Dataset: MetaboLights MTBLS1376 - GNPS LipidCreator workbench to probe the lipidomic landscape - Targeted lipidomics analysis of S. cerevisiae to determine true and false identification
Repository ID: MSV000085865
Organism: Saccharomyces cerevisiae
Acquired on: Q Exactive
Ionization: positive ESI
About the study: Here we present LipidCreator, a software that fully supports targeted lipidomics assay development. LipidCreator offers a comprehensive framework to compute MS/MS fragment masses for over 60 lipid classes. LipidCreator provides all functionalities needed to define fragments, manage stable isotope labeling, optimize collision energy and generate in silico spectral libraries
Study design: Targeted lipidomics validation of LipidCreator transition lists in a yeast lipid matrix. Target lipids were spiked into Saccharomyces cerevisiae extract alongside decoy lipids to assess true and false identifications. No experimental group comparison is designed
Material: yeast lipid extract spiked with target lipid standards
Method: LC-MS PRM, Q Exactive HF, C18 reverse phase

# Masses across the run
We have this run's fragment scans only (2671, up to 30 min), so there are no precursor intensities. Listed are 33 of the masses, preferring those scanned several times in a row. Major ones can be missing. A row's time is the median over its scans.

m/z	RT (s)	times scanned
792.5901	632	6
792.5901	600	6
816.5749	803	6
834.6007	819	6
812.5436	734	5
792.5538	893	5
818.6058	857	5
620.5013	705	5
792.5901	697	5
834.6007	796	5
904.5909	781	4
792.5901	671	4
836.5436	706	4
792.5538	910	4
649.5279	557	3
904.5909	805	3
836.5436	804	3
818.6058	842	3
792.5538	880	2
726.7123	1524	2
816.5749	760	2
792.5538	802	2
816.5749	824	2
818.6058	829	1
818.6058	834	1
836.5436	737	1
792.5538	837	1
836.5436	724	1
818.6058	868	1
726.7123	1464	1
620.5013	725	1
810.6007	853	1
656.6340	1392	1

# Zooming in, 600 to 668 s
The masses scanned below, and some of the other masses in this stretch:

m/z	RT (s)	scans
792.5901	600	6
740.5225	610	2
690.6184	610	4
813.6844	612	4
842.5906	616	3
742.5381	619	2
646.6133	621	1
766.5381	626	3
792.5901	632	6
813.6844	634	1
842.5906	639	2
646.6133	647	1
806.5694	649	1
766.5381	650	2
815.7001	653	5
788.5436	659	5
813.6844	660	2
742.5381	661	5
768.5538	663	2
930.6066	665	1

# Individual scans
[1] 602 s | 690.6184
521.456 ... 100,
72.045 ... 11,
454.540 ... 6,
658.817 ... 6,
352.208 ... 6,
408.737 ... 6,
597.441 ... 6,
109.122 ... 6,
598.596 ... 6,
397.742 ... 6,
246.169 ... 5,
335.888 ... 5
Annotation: Likely inorganic or metal-containing ion. This scan alone may not settle the call.

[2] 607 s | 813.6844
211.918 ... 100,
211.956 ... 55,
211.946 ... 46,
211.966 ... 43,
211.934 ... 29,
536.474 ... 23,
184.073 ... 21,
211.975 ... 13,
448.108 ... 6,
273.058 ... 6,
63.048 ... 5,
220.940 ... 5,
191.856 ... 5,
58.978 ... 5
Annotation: Best ion formula, uncertain: C47H94N2O6P+. This scan alone may not settle the call. Much of the strong signal is not assigned to this ion.

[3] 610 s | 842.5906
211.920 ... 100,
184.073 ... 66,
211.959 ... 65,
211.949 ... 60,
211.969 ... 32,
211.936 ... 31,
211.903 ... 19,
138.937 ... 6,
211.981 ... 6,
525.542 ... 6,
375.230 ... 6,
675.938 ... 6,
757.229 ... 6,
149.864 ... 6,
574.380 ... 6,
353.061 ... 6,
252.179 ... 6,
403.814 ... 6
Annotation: Best ion formula, uncertain: C46H85NO10P+. This scan alone may not settle the call.

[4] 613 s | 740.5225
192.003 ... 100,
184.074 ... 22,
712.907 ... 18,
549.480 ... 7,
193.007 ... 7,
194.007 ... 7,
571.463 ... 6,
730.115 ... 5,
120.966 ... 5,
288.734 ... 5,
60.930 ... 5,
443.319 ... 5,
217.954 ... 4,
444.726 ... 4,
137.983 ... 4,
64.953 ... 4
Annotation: Best ion formula, uncertain: C41H75NO8P+.
Peak formulas, by exact mass: 184.074: C5H15NO4P+

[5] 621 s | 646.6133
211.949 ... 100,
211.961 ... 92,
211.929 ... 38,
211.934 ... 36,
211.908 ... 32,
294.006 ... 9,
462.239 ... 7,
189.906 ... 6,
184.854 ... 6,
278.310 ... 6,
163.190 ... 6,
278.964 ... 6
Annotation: Likely inorganic or metal-containing ion.

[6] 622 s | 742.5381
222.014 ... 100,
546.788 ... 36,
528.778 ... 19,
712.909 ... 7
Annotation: Best ion formula, uncertain: C41H77NO8P+. The call may need more than this one scan. Much of the strong signal is not assigned to this ion.

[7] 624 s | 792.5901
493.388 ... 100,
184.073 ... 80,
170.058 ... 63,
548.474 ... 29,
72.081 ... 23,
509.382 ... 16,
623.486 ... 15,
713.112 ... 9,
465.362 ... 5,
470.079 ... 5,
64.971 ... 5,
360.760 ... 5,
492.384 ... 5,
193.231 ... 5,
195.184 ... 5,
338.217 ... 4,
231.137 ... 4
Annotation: Lipid: PC O-38:6 (C46H82NO7P, [M+H]+).
Peak formulas, by exact mass: 72.081: C4H10N+ | 170.058: C4H13NO4P+ | 184.073: C5H15NO4P+

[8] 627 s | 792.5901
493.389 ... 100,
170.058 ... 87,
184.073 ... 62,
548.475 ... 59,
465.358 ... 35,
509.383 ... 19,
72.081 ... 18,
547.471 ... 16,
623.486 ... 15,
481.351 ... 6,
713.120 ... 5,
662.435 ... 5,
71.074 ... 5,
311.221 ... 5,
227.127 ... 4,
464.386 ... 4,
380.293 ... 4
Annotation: Lipid: PC O-38:6 (C46H82NO7P, [M+H]+).
Peak formulas, by exact mass: 72.081: C4H10N+ | 170.058: C4H13NO4P+ | 184.073: C5H15NO4P+ | 227.127: C12H19O4+ | 311.221: C18H31O4+ | 380.293: C19H43NO4P+ | 464.386: C25H55NO4P+ | 547.471: C35H63O4+

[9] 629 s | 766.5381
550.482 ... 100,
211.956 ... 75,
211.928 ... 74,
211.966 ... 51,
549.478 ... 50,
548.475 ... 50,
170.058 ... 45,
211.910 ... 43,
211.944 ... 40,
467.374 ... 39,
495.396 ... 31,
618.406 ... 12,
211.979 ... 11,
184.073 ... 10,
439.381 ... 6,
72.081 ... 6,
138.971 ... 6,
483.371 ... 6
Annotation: Best ion formula, uncertain: C43H77NO8P+.

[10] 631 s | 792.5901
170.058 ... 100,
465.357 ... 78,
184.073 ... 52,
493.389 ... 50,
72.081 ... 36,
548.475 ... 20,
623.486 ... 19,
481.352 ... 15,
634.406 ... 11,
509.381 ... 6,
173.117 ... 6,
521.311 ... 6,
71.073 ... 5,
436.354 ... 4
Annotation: ether phosphatidylcholine; PC O-38:6; C46H82NO7P; [M+H]+.
Peak formulas, by exact mass: 72.081: C4H10N+ | 170.058: C4H13NO4P+ | 173.117: C9H17O3+ | 184.073: C5H15NO4P+ | 436.354: C23H51NO4P+

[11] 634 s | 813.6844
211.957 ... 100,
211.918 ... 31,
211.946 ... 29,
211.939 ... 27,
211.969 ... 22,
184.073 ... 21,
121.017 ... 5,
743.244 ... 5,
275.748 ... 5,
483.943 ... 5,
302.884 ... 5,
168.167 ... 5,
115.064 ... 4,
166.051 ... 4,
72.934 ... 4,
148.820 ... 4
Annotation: Best ion formula, uncertain: C47H94N2O6P+. Much of the strong signal is not assigned to this ion.

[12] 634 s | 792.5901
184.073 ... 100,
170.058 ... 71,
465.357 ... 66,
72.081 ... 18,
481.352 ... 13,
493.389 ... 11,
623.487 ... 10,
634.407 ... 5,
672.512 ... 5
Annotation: Level 3: PC O-38:6 | C46H82NO7P | [M+H]+. Sum composition; the individual chains are not resolved.
Peak formulas, by exact mass: 72.081: C4H10N+ | 170.058: C4H13NO4P+ | 184.073: C5H15NO4P+ | 672.512: C41H71NO4P+

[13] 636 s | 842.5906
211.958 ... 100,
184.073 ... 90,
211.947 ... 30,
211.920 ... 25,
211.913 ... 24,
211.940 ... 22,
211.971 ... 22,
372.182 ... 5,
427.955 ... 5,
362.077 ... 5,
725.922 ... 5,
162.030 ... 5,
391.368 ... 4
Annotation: Best ion formula, uncertain: C46H85NO10P+. This scan alone may not settle the call.

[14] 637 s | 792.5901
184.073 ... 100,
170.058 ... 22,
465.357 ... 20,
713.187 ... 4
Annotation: [M+H]+ of PC O-38:6, C46H82NO7P (rule-based lipid annotation).
Peak formulas, by exact mass: 170.058: C4H13NO4P+ | 184.073: C5H15NO4P+

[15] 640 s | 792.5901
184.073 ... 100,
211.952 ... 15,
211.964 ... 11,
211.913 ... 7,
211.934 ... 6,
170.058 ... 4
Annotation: ether phosphatidylcholine; PC O-38:6; C46H82NO7P; [M+H]+.
Peak formulas, by exact mass: 170.058: C4H13NO4P+ | 184.073: C5H15NO4P+

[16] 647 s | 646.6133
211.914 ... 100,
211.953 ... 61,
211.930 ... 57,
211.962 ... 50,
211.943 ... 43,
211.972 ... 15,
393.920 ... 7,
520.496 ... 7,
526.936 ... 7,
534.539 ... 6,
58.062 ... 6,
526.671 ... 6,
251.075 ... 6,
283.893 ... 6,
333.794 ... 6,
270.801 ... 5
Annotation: Likely inorganic or metal-containing ion.

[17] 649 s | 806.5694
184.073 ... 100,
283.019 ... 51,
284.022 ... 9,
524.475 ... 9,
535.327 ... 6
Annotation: [M+H]+ of PC 38:6, C46H80NO8P (rule-based lipid annotation).
Peak formulas, by exact mass: 184.073: C5H15NO4P+

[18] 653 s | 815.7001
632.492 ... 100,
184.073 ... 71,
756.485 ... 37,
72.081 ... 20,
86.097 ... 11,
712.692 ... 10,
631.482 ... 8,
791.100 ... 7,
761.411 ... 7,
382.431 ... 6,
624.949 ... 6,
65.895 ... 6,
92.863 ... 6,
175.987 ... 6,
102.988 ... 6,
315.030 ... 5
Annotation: SM 42:1;O2, C47H95N2O6P, [M+H]+; sphingomyelin by its class-specific fragments. Sum composition; the individual chains are not resolved.
Peak formulas, by exact mass: 72.081: C4H10N+ | 86.097: C5H12N+ | 184.073: C5H15NO4P+ | 631.482: C34H68N2O6P+

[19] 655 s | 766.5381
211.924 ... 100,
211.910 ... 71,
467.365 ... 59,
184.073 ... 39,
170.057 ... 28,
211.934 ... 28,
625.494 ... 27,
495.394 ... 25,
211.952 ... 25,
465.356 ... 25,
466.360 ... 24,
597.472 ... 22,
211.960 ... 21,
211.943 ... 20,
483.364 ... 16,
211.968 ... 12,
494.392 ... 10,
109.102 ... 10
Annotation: Best ion formula, uncertain: C43H77NO8P+.

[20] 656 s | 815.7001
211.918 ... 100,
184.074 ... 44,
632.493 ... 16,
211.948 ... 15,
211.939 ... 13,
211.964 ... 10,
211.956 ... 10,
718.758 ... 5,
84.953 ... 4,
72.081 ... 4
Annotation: The ion is C47H96N2O6P+. Much of the strong signal is not assigned to this ion.

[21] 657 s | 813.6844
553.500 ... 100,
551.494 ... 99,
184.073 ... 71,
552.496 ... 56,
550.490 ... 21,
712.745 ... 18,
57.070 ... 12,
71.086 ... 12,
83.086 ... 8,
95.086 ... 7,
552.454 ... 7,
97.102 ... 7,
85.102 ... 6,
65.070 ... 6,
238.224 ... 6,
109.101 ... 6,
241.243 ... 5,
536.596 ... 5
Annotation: [M+H]+ of SM 42:2;O2, C47H93N2O6P (rule-based lipid annotation).
Peak formulas, by exact mass: 57.070: C4H9+ | 71.086: C5H11+ | 83.086: C6H11+ | 85.102: C6H13+ | 95.086: C7H11+ | 97.102: C7H13+ | 109.101: C8H13+ | 184.073: C5H15NO4P+ | 552.454: C33H63NO3P+

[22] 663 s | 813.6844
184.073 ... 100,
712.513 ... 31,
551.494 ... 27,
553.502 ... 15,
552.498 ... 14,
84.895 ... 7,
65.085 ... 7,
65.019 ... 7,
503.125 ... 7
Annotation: Fragments are those of a sphingomyelin. Mass fits SM 42:2;O2, C47H93N2O6P, as [M+H]+.
Peak formulas, by exact mass: 184.073: C5H15NO4P+

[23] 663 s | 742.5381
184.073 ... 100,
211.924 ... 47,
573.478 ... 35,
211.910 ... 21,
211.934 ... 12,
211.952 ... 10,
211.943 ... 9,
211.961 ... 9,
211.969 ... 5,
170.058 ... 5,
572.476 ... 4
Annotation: The ion is C41H77NO8P+. Class: Glycerophospholipids.
Peak formulas, by exact mass: 170.058: C4H13NO4P+ | 184.073: C5H15NO4P+

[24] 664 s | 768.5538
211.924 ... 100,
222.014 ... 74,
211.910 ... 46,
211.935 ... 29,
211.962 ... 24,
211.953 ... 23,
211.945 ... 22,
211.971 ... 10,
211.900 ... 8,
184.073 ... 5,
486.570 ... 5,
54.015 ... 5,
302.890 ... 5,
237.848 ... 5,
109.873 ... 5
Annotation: Best ion formula, uncertain: C43H79NO8P+. Much of the strong signal is not assigned to this ion.

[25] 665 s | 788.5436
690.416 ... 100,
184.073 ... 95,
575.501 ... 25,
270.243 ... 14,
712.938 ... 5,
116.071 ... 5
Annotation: The ion is C42H79NO10P+. This scan alone may not settle the call.

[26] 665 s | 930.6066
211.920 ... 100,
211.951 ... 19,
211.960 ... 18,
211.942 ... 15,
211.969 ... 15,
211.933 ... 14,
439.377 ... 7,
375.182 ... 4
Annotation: Best ion formula, uncertain: C49H89NO13P+. This scan alone may not settle the call. Much of the strong signal is not assigned to this ion.

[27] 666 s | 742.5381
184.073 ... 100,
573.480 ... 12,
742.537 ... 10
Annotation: The ion is C41H77NO8P+. Class: Glycerophospholipids.
Peak formulas, by exact mass: 184.073: C5H15NO4P+ | 742.537: precursor

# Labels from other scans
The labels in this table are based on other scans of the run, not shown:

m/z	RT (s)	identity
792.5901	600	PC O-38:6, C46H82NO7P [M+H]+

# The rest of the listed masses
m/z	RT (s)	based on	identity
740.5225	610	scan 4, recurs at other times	tentatively C41H75NO8P+ (perhaps background, or a peak's tail)
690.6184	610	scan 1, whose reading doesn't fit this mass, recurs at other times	no label (perhaps background, or a peak's tail)
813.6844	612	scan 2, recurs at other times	tentatively C47H94N2O6P+ (the spectrum may be mixed) (perhaps background, or a peak's tail)
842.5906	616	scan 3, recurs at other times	tentatively C46H85NO10P+ (perhaps background, or a peak's tail)
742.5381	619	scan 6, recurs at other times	tentatively C41H77NO8P+ (the spectrum may be mixed) (perhaps background, or a peak's tail)
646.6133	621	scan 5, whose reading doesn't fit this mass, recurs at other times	no label (perhaps background, or a peak's tail)
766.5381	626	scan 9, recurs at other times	tentatively C43H77NO8P+ (perhaps background, or a peak's tail)
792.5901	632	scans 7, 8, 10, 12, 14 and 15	PC O-38:6, C46H82NO7P [M+H]+
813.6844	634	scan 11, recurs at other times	tentatively C47H94N2O6P+ (the spectrum may be mixed) (perhaps background, or a peak's tail)
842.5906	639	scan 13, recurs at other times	tentatively C46H85NO10P+ (perhaps background, or a peak's tail)
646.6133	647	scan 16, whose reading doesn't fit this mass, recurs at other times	no label (perhaps background, or a peak's tail)
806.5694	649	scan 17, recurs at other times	PC 38:6, C46H80NO8P [M+H]+ (perhaps background, or a peak's tail)
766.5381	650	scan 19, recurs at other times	tentatively C43H77NO8P+ (perhaps background, or a peak's tail)
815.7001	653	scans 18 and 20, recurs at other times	SM 42:1;O2, C47H95N2O6P [M+H]+ (perhaps background, or a peak's tail)
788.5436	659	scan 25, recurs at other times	probably C42H79NO10P+ (perhaps background, or a peak's tail)
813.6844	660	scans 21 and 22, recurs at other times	SM 42:2;O2, C47H93N2O6P [M+H]+ (perhaps background, or a peak's tail)
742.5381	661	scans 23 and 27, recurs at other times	C41H77NO8P+ (perhaps background, or a peak's tail)
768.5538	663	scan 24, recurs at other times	tentatively C43H79NO8P+ (the spectrum may be mixed) (perhaps background, or a peak's tail)
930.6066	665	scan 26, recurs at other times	tentatively C49H89NO13P+ (the spectrum may be mixed) (perhaps background, or a peak's tail)